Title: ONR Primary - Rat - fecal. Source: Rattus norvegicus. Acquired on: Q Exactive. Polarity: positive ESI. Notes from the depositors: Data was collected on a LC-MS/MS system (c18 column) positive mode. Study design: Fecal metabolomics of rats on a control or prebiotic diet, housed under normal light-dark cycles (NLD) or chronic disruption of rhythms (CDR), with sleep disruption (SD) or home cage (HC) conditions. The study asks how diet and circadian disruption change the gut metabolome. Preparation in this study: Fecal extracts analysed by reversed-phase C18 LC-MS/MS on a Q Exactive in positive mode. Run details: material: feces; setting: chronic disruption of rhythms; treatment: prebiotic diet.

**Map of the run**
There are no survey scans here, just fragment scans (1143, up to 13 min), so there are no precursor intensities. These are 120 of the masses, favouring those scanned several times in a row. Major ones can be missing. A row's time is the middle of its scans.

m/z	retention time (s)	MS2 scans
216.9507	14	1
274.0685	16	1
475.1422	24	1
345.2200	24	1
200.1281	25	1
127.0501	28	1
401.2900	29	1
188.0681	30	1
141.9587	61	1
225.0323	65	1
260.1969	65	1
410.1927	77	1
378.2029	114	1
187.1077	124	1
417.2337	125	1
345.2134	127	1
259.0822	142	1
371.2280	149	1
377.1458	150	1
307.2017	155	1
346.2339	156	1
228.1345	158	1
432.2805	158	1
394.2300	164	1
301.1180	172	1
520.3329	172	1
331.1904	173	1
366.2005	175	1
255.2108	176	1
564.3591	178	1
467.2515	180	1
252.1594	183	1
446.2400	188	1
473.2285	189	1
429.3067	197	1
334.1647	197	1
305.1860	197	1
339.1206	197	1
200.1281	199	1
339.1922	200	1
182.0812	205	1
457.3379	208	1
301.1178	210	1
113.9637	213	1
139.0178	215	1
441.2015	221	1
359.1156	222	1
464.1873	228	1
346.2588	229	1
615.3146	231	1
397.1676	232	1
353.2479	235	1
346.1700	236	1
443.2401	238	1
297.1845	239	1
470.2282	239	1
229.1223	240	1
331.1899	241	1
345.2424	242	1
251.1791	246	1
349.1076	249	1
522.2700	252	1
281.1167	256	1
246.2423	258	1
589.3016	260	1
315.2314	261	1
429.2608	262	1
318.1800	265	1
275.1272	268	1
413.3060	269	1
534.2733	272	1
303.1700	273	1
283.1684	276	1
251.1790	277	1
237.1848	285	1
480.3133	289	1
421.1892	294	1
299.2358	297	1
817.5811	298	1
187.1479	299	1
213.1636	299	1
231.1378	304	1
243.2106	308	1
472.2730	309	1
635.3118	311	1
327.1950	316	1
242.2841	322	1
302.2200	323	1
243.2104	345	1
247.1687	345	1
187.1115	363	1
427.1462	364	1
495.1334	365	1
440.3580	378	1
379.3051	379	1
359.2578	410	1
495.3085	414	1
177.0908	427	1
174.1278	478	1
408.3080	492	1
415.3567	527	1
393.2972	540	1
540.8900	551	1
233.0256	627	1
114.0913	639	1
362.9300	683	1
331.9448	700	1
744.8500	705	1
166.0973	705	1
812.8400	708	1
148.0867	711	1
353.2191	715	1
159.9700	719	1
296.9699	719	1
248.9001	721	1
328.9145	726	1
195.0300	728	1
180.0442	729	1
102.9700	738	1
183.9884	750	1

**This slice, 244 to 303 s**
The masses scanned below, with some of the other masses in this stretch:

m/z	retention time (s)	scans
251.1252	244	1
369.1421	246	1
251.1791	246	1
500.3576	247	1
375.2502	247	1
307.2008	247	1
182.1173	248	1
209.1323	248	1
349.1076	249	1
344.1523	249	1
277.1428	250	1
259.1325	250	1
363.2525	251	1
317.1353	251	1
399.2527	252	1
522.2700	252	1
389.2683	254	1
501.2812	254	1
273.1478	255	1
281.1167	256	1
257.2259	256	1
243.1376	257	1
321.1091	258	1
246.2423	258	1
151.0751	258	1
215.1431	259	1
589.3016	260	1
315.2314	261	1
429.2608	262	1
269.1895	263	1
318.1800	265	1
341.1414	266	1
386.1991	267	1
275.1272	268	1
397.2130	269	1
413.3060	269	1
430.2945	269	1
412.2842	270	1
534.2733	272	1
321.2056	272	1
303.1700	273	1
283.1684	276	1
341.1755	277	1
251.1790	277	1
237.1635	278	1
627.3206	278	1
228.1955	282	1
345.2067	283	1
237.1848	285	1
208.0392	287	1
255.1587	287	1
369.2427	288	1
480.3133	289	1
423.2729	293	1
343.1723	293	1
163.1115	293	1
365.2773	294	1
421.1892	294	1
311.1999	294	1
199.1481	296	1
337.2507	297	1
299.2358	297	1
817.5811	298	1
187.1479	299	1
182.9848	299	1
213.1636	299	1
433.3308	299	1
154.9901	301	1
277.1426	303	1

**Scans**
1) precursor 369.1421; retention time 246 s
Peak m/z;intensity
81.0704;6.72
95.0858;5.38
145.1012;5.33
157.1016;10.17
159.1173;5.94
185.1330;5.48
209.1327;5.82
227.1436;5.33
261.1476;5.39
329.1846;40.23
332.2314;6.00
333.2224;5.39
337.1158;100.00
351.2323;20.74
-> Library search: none. Formula: undetermined. Losses from the precursor: CH4O to 337.1158. Low-mass fragments fit 159.1173 C12H15+, 157.1016 C12H13+, 145.1012 C11H13+, 95.0858 C7H11+, 81.0704 C6H9+.

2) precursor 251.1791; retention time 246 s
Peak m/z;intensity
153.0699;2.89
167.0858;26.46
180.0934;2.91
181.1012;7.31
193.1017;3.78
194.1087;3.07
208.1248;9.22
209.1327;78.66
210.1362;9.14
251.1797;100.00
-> The ion is C19H23+.
Assigned peaks:
  167.0858 = C13H11+
  181.1012 = C14H13+
  193.1017 = C15H13+
  208.1248 = C16H16+•
  209.1327 = C16H17+
  251.1797 = C19H23+ (precursor)

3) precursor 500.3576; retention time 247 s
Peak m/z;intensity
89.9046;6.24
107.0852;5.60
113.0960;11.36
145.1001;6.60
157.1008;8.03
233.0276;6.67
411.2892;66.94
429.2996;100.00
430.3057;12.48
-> Ion C27H50NO7+, likely [M+NH4]+ of C27H46O7; structure open. Class: Steroids and steroid derivatives.
Possible structures for C27H46O7 [M+NH4]+ (probability):
  9% CC(CCC(O)C(C)C(=O)O)C1CCC2C3C(O)CC4CC(O)CC(O)C4(C)C3CC(O)C12C
  6% CC(CCC(O)C(C)C(=O)O)C1CCC2C3C(O)C(O)C4CC(O)CCC4(C)C3CC(O)C12C
  85% something else
Assigned peaks:
  107.0852 = C8H11+
  113.0960 = C7H13O+
  157.1008 = C12H13+
  411.2892 = C27H39O3+
  429.2996 = C27H41O4+

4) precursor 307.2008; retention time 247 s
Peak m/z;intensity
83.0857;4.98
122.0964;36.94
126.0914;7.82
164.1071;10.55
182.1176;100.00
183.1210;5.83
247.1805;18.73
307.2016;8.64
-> Tentative composition C17H27N2O3+.
Assigned peaks:
  83.0857 = C6H11+
  122.0964 = C8H12N+
  126.0914 = C7H12NO+
  164.1071 = C10H14NO+
  182.1176 = C10H16NO2+
  247.1805 = C15H23N2O+
  307.2016 = C17H27N2O3+ (precursor)

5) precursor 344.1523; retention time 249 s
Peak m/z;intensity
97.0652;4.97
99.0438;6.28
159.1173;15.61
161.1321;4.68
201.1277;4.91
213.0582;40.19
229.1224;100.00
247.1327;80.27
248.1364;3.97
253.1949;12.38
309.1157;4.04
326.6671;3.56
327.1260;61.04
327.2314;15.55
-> The ion is C16H26NO5S+.
Assigned peaks:
  97.0652 = C6H9O+
  99.0438 = C5H7O2+
  159.1173 = C12H15+
  161.1321 = C12H17+
  201.1277 = C14H17O+
  213.0582 = C10H13O3S+
  229.1224 = C15H17O2+
  247.1327 = C15H19O3+
  309.1157 = C16H21O4S+
  327.1260 = C16H23O5S+

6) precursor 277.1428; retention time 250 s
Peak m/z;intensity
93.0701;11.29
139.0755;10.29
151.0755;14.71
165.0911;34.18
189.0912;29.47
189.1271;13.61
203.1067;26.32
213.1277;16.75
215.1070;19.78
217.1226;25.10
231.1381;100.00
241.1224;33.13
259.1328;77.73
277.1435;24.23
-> Ion C16H21O4+, likely [M+H]+ of C16H20O4; structure open.
Possible structures (probability):
  21% CC1=C(C)C(=O)C(CCC2(C)CCC(=O)O2)=C(C)C1=O as [M+H]+
  16% CC(=CCC1=C(C)C(=O)C(C)=C(C)C1=O)CCC(=O)O as [M+H]+
  7% Tocopheronic acid, CC1=C(C)C(=O)C(CCC(C)(O)CCC(=O)O)=C(C)C1=O as [M+H-H2O]+
  56% something else
Assigned peaks:
  93.0701 = C7H9+
  139.0755 = C8H11O2+
  151.0755 = C9H11O2+
  165.0911 = C10H13O2+
  189.0912 = C12H13O2+
  189.1271 = C13H17O+
  203.1067 = C13H15O2+
  213.1277 = C15H17O+
  215.1070 = C14H15O2+
  217.1226 = C14H17O2+
  231.1381 = C15H19O2+
  241.1224 = C16H17O2+
  259.1328 = C16H19O3+
  277.1435 = C16H21O4+ (precursor)

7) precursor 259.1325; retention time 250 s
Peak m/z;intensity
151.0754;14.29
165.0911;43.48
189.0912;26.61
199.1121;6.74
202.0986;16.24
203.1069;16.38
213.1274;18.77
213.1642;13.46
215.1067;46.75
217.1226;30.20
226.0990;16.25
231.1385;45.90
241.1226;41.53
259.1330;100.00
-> Elutes with scan 6, and the two masses fit one molecule, C16H20O4, as [M+H]+ there and [M+H-H2O]+ here. That would make the ion C16H19O3+.
Assigned peaks:
  151.0754 = C9H11O2+
  165.0911 = C10H13O2+
  189.0912 = C12H13O2+
  199.1121 = C14H15O+
  202.0986 = C13H14O2+•
  203.1069 = C13H15O2+
  213.1274 = C15H17O+
  215.1067 = C14H15O2+
  217.1226 = C14H17O2+
  226.0990 = C15H14O2+•
  231.1385 = C15H19O2+
  241.1226 = C16H17O2+
  259.1330 = C16H19O3+ (precursor)

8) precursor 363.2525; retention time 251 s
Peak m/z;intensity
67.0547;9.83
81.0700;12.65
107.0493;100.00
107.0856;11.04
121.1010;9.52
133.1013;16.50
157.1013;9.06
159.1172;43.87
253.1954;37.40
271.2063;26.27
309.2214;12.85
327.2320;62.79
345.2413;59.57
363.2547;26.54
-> The ion is C22H35O4+. Class: Steroids and steroid derivatives.
Assigned peaks:
  67.0547 = C5H7+
  81.0700 = C6H9+
  107.0493 = C7H7O+
  107.0856 = C8H11+
  121.1010 = C9H13+
  133.1013 = C10H13+
  157.1013 = C12H13+
  159.1172 = C12H15+
  253.1954 = C19H25+
  271.2063 = C19H27O+
  309.2214 = C22H29O+
  327.2320 = C22H31O2+
  363.2547 = C22H35O4+ (precursor)

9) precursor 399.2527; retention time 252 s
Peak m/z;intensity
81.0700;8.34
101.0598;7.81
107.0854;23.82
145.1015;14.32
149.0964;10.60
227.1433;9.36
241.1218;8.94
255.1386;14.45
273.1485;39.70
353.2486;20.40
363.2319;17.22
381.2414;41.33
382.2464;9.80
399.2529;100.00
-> The ion is C25H35O4+. Class: Prenol lipids.
Assigned peaks:
  81.0700 = C6H9+
  101.0598 = C5H9O2+
  107.0854 = C8H11+
  145.1015 = C11H13+
  149.0964 = C10H13O+
  227.1433 = C16H19O+
  241.1218 = C16H17O2+
  255.1386 = C17H19O2+
  273.1485 = C17H21O3+
  353.2486 = C24H33O2+
  363.2319 = C25H31O2+
  381.2414 = C25H33O3+
  399.2529 = C25H35O4+ (precursor)

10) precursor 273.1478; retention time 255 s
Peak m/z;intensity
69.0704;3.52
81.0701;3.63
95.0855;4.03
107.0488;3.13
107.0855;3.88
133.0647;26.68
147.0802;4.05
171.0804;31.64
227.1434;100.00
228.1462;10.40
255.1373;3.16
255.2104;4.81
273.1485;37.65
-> The ion is C17H21O3+.
Assigned peaks:
  95.0855 = C7H11+
  133.0647 = C9H9O+
  147.0802 = C10H11O+
  171.0804 = C12H11O+
  227.1434 = C16H19O+
  273.1485 = C17H21O3+ (precursor)

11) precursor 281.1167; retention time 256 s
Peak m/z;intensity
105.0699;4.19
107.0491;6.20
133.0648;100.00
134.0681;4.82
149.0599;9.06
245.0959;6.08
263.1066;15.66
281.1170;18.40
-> The ion is C18H17O3+. Class: Furanoid lignans.
Assigned peaks:
  105.0699 = C8H9+
  107.0491 = C7H7O+
  133.0648 = C9H9O+
  149.0599 = C9H9O2+
  245.0959 = C18H13O+
  263.1066 = C18H15O2+
  281.1170 = C18H17O3+ (precursor)

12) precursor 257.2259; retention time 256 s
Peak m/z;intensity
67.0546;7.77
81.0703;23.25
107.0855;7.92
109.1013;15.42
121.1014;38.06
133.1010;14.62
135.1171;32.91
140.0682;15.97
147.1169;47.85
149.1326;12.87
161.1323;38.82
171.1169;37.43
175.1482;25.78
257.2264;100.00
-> The ion is C19H29+.
Possible structures (probability):
  15% Androstenol, CC12C=CCC1C1CCC3CC(O)CCC3(C)C1CC2 as [M+H-H2O]+
  9% Androstane-3,17-diol, CC12CCC3C(CCC4CC(O)CCC43C)C1CCC2O as [M+H-2H2O]+
  4% CC12CCCCC1=CCC1C2CCC2(C)C(O)CCC12 as [M+H-H2O]+
  4% CC12CCCC1C1=CC=C3CCCCC3(C)C1CC2 as [M+H]+
  68% something else
Assigned peaks:
  67.0546 = C5H7+
  81.0703 = C6H9+
  107.0855 = C8H11+
  109.1013 = C8H13+
  121.1014 = C9H13+
  133.1010 = C10H13+
  135.1171 = C10H15+
  147.1169 = C11H15+
  149.1326 = C11H17+
  161.1323 = C12H17+
  171.1169 = C13H15+
  175.1482 = C13H19+
  257.2264 = C19H29+ (precursor)

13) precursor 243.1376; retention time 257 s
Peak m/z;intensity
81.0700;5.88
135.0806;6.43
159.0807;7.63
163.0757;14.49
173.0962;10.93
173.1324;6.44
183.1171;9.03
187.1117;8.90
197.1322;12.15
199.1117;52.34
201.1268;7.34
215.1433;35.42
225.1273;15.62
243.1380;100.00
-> The ion is C16H19O2+.
Assigned peaks:
  81.0700 = C6H9+
  135.0806 = C9H11O+
  159.0807 = C11H11O+
  163.0757 = C10H11O2+
  173.0962 = C12H13O+
  173.1324 = C13H17+
  183.1171 = C14H15+
  187.1117 = C13H15O+
  197.1322 = C15H17+
  199.1117 = C14H15O+
  201.1268 = C14H17O+
  215.1433 = C15H19O+
  225.1273 = C16H17O+
  243.1380 = C16H19O2+ (precursor)

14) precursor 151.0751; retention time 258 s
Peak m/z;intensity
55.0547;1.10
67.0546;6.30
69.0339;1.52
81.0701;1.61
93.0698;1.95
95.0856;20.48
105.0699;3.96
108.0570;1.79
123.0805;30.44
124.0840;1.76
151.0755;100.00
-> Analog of 4-Methylcatechol (Cc1ccc(O)c(O)c1); mass difference +26.0157, +C2H2. Ion C9H11O2+, neutral C9H10O2. Suggests C2H2 more (two carbons and a double bond). The link is tentative.
Assigned peaks:
  55.0547 = C4H7+
  67.0546 = C5H7+
  69.0339 = C4H5O+
  81.0701 = C6H9+
  93.0698 = C7H9+
  95.0856 = C7H11+
  105.0699 = C8H9+
  123.0805 = C8H11O+
  151.0755 = C9H11O2+ (precursor)

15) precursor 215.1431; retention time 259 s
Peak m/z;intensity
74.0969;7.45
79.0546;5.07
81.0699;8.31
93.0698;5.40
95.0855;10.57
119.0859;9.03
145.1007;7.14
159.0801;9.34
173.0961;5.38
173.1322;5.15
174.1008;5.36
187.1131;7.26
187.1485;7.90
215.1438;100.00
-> The ion is C15H19O+.
Assigned peaks:
  79.0546 = C6H7+
  81.0699 = C6H9+
  93.0698 = C7H9+
  95.0855 = C7H11+
  119.0859 = C9H11+
  145.1007 = C11H13+
  159.0801 = C11H11O+
  173.0961 = C12H13O+
  173.1322 = C13H17+
  187.1485 = C14H19+
  215.1438 = C15H19O+ (precursor)

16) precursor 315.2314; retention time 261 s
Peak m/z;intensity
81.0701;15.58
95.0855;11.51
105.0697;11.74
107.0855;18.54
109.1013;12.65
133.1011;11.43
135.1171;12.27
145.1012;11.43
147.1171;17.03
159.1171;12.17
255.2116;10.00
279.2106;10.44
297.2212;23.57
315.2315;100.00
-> The ion is C21H31O2+.
Assigned peaks:
  81.0701 = C6H9+
  95.0855 = C7H11+
  105.0697 = C8H9+
  107.0855 = C8H11+
  109.1013 = C8H13+
  133.1011 = C10H13+
  135.1171 = C10H15+
  145.1012 = C11H13+
  147.1171 = C11H15+
  159.1171 = C12H15+
  255.2116 = C19H27+
  279.2106 = C21H27+
  297.2212 = C21H29O+
  315.2315 = C21H31O2+ (precursor)

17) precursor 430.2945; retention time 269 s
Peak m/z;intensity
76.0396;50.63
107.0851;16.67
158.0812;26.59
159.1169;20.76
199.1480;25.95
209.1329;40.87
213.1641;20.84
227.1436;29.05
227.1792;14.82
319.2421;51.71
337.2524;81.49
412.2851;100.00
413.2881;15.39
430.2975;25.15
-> [M+H-2H2O]+ of glycocholic acid (C26H43NO6); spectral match. OC1CC2CC(O)CCC2(C)C2CC(O)C3(C)C(C(C)CCC(=O)NCC(=O)O)CCC3C12. (Lipids and lipid-like molecules > Steroids and steroid derivatives).
Assigned peaks:
  76.0396 = C2H6NO2+
  107.0851 = C8H11+
  158.0812 = C7H12NO3+ (*C(C)CCC(=O)NCC(=O)O)
  159.1169 = C12H15+
  199.1480 = C15H19+
  209.1329 = C16H17+
  213.1641 = C16H21+
  227.1436 = C16H19O+
  227.1792 = C17H23+
  319.2421 = C24H31+
  337.2524 = C24H33O+
  412.2851 = C26H38NO3+
  430.2975 = C26H40NO4+ (precursor)

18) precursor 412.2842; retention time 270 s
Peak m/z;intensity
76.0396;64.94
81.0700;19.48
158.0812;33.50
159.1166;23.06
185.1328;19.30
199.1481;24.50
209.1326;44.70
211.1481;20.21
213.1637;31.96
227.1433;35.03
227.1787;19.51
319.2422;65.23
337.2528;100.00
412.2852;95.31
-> The ion is C26H38NO3+. Class: Steroids and steroid derivatives.
Assigned peaks:
  76.0396 = C2H6NO2+
  81.0700 = C6H9+
  158.0812 = C7H12NO3+
  159.1166 = C12H15+
  185.1328 = C14H17+
  199.1481 = C15H19+
  209.1326 = C16H17+
  211.1481 = C16H19+
  213.1637 = C16H21+
  227.1433 = C16H19O+
  227.1787 = C17H23+
  319.2422 = C24H31+
  337.2528 = C24H33O+
  412.2852 = C26H38NO3+ (precursor)

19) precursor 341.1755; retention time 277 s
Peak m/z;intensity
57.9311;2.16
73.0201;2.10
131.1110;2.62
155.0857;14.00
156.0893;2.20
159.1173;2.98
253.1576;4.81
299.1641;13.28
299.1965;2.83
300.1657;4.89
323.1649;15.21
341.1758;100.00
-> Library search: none. Formula: undetermined. Losses from the precursor: H2O to 323.1649. Low-mass fragments fit 159.1173 C12H15+, 155.0857 C12H11+.

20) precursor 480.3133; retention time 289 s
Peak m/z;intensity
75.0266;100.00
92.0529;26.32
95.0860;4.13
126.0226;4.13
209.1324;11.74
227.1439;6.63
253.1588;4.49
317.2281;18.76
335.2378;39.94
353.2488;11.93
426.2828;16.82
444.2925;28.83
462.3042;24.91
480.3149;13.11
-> [M+H]+ of C27H45NO4S; a weak lead is CSCCNC(=O)CCC(C)C1CCC2C3C(=O)CC4CC(O)CCC4(C)C3CC(O)C12C or something close to it. Class: Steroids and steroid derivatives.
Possible structures for C27H45NO4S [M+H]+ (probability):
  32% CSCCNC(=O)CCC(C)C1CCC2C3C(=O)CC4CC(O)CCC4(C)C3CC(O)C12C
  68% something else
Assigned peaks:
  75.0266 = C3H7S+
  92.0529 = C3H10NS+
  95.0860 = C7H11+
  126.0226 = C2H8NO3S+
  209.1324 = C16H17+
  227.1439 = C16H19O+
  253.1588 = C18H21O+
  335.2378 = C24H31O+
  353.2488 = C24H33O2+
  426.2828 = C27H40NOS+
  444.2925 = C27H42NO2S+
  462.3042 = C27H44NO3S+
  480.3149 = C27H46NO4S+ (precursor)

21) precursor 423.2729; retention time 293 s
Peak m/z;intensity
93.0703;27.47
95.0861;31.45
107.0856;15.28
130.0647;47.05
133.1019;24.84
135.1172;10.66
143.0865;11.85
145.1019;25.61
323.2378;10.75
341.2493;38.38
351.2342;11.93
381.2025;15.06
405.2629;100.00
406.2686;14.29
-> Ion C24H39O6+, likely [M+H]+ of C24H38O6; structure open. This scan alone may not settle the call.
Assigned peaks:
  93.0703 = C7H9+
  95.0861 = C7H11+
  107.0856 = C8H11+
  133.1019 = C10H13+
  135.1172 = C10H15+
  143.0865 = C11H11+
  145.1019 = C11H13+
  323.2378 = C23H31O+
  405.2629 = C24H37O5+

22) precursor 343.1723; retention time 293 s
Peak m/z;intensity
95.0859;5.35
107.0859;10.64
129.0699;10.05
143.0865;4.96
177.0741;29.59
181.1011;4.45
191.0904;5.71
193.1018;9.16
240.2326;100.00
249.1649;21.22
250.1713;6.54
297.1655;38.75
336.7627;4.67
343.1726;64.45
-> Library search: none. Formula: undetermined. Low-mass fragments fit 129.0699 C10H9+, 107.0859 C8H11+, 95.0859 C7H11+.

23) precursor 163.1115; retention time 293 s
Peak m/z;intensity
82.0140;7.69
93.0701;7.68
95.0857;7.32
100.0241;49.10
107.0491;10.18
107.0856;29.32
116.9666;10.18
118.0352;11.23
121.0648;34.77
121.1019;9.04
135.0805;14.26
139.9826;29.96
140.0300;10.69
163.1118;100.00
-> The ion is C11H15O+.

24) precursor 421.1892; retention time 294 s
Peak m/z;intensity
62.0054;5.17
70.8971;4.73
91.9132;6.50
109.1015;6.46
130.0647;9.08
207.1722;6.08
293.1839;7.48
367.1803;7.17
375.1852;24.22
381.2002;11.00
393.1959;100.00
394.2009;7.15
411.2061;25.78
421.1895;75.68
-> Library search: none. Formula: undetermined. Losses from the precursor: CO to 393.1959, CH2O2 to 375.1852. Low-mass fragments fit 130.0647 C9H8N+, 109.1015 C8H13+.

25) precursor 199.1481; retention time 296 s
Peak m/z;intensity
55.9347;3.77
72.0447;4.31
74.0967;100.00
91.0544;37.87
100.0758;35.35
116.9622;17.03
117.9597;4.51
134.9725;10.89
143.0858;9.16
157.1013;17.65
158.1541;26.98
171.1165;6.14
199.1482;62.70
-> Tentative composition C15H19+. Some main peaks are unassigned, so the spectrum may be mixed.

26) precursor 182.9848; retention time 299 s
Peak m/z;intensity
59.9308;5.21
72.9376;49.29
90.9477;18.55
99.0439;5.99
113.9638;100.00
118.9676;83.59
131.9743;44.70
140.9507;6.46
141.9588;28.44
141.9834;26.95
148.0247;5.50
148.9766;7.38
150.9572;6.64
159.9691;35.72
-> Likely inorganic or metal-containing ion.

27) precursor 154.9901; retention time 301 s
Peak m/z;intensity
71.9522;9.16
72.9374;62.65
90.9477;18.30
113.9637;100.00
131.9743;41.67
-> Likely inorganic or metal-containing ion.

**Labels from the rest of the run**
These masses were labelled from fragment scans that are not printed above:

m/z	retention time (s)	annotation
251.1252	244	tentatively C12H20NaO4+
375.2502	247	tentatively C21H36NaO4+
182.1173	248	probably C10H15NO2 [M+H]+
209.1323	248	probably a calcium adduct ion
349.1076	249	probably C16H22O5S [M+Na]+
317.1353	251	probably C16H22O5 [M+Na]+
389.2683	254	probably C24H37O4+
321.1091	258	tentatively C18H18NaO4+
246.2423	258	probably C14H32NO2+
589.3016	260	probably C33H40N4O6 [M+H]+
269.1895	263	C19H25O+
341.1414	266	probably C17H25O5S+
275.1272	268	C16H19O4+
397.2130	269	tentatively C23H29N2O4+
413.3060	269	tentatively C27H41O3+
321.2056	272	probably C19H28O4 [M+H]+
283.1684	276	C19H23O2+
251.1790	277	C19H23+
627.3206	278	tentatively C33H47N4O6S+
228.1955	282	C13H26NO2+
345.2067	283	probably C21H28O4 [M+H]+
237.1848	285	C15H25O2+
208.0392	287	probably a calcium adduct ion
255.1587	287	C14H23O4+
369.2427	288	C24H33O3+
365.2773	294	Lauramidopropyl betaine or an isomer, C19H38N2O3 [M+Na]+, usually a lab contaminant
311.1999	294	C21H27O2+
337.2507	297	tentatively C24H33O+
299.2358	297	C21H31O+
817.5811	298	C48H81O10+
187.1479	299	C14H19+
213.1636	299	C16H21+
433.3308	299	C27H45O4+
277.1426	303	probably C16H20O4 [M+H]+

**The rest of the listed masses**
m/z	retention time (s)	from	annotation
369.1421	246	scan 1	unlabelled
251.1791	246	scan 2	C19H23+
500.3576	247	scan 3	probably C27H46O7 [M+NH4]+
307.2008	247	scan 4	tentatively C17H27N2O3+
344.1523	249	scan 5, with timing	probably [M+NH4]+ of the molecule that gives 349.1076 (C16H22O5S)
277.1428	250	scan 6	probably C16H20O4 [M+H]+
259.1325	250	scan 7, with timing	probably [M+H-H2O]+ of the molecule that gives 277.1428 (C16H20O4)
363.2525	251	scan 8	C22H35O4+
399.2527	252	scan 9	C25H35O4+
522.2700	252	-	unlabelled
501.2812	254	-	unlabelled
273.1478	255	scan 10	C17H21O3+
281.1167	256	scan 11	C18H17O3+
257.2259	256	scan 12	C19H29+
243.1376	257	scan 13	C16H19O2+
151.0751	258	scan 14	C9H11O2+
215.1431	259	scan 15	C15H19O+
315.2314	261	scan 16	C21H31O2+
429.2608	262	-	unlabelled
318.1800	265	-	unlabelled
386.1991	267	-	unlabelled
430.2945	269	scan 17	putatively glycocholic acid, C26H43NO6 [M+H-2H2O]+
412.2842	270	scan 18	C26H38NO3+
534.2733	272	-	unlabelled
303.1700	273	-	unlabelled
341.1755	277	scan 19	unlabelled
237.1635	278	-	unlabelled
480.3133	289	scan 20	tentatively CSCCNC(=O)CCC(C)C1CCC2C3C(=O)CC4CC(O)CCC4(C)C3CC(O)C12C or an isomer, C27H45NO4S [M+H]+
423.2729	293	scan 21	probably C24H38O6 [M+H]+
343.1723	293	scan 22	unlabelled
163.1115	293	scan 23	probably C11H15O+
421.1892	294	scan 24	unlabelled
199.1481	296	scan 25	tentatively C15H19+ (the spectrum may be mixed)
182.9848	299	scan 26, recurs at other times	probably an inorganic or metal-containing ion (perhaps background, or a peak's tail)
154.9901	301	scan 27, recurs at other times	probably an inorganic or metal-containing ion (perhaps background, or a peak's tail)

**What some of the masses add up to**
- At 249 s, 2 masses probably come from one molecule, C16H22O5S: 349.1076 [M+Na]+ and 344.1523 [M+NH4]+.
- At 250 s, 2 masses probably come from one molecule, C16H20O4: 277.1428 [M+H]+ and 259.1325 [M+H-H2O]+.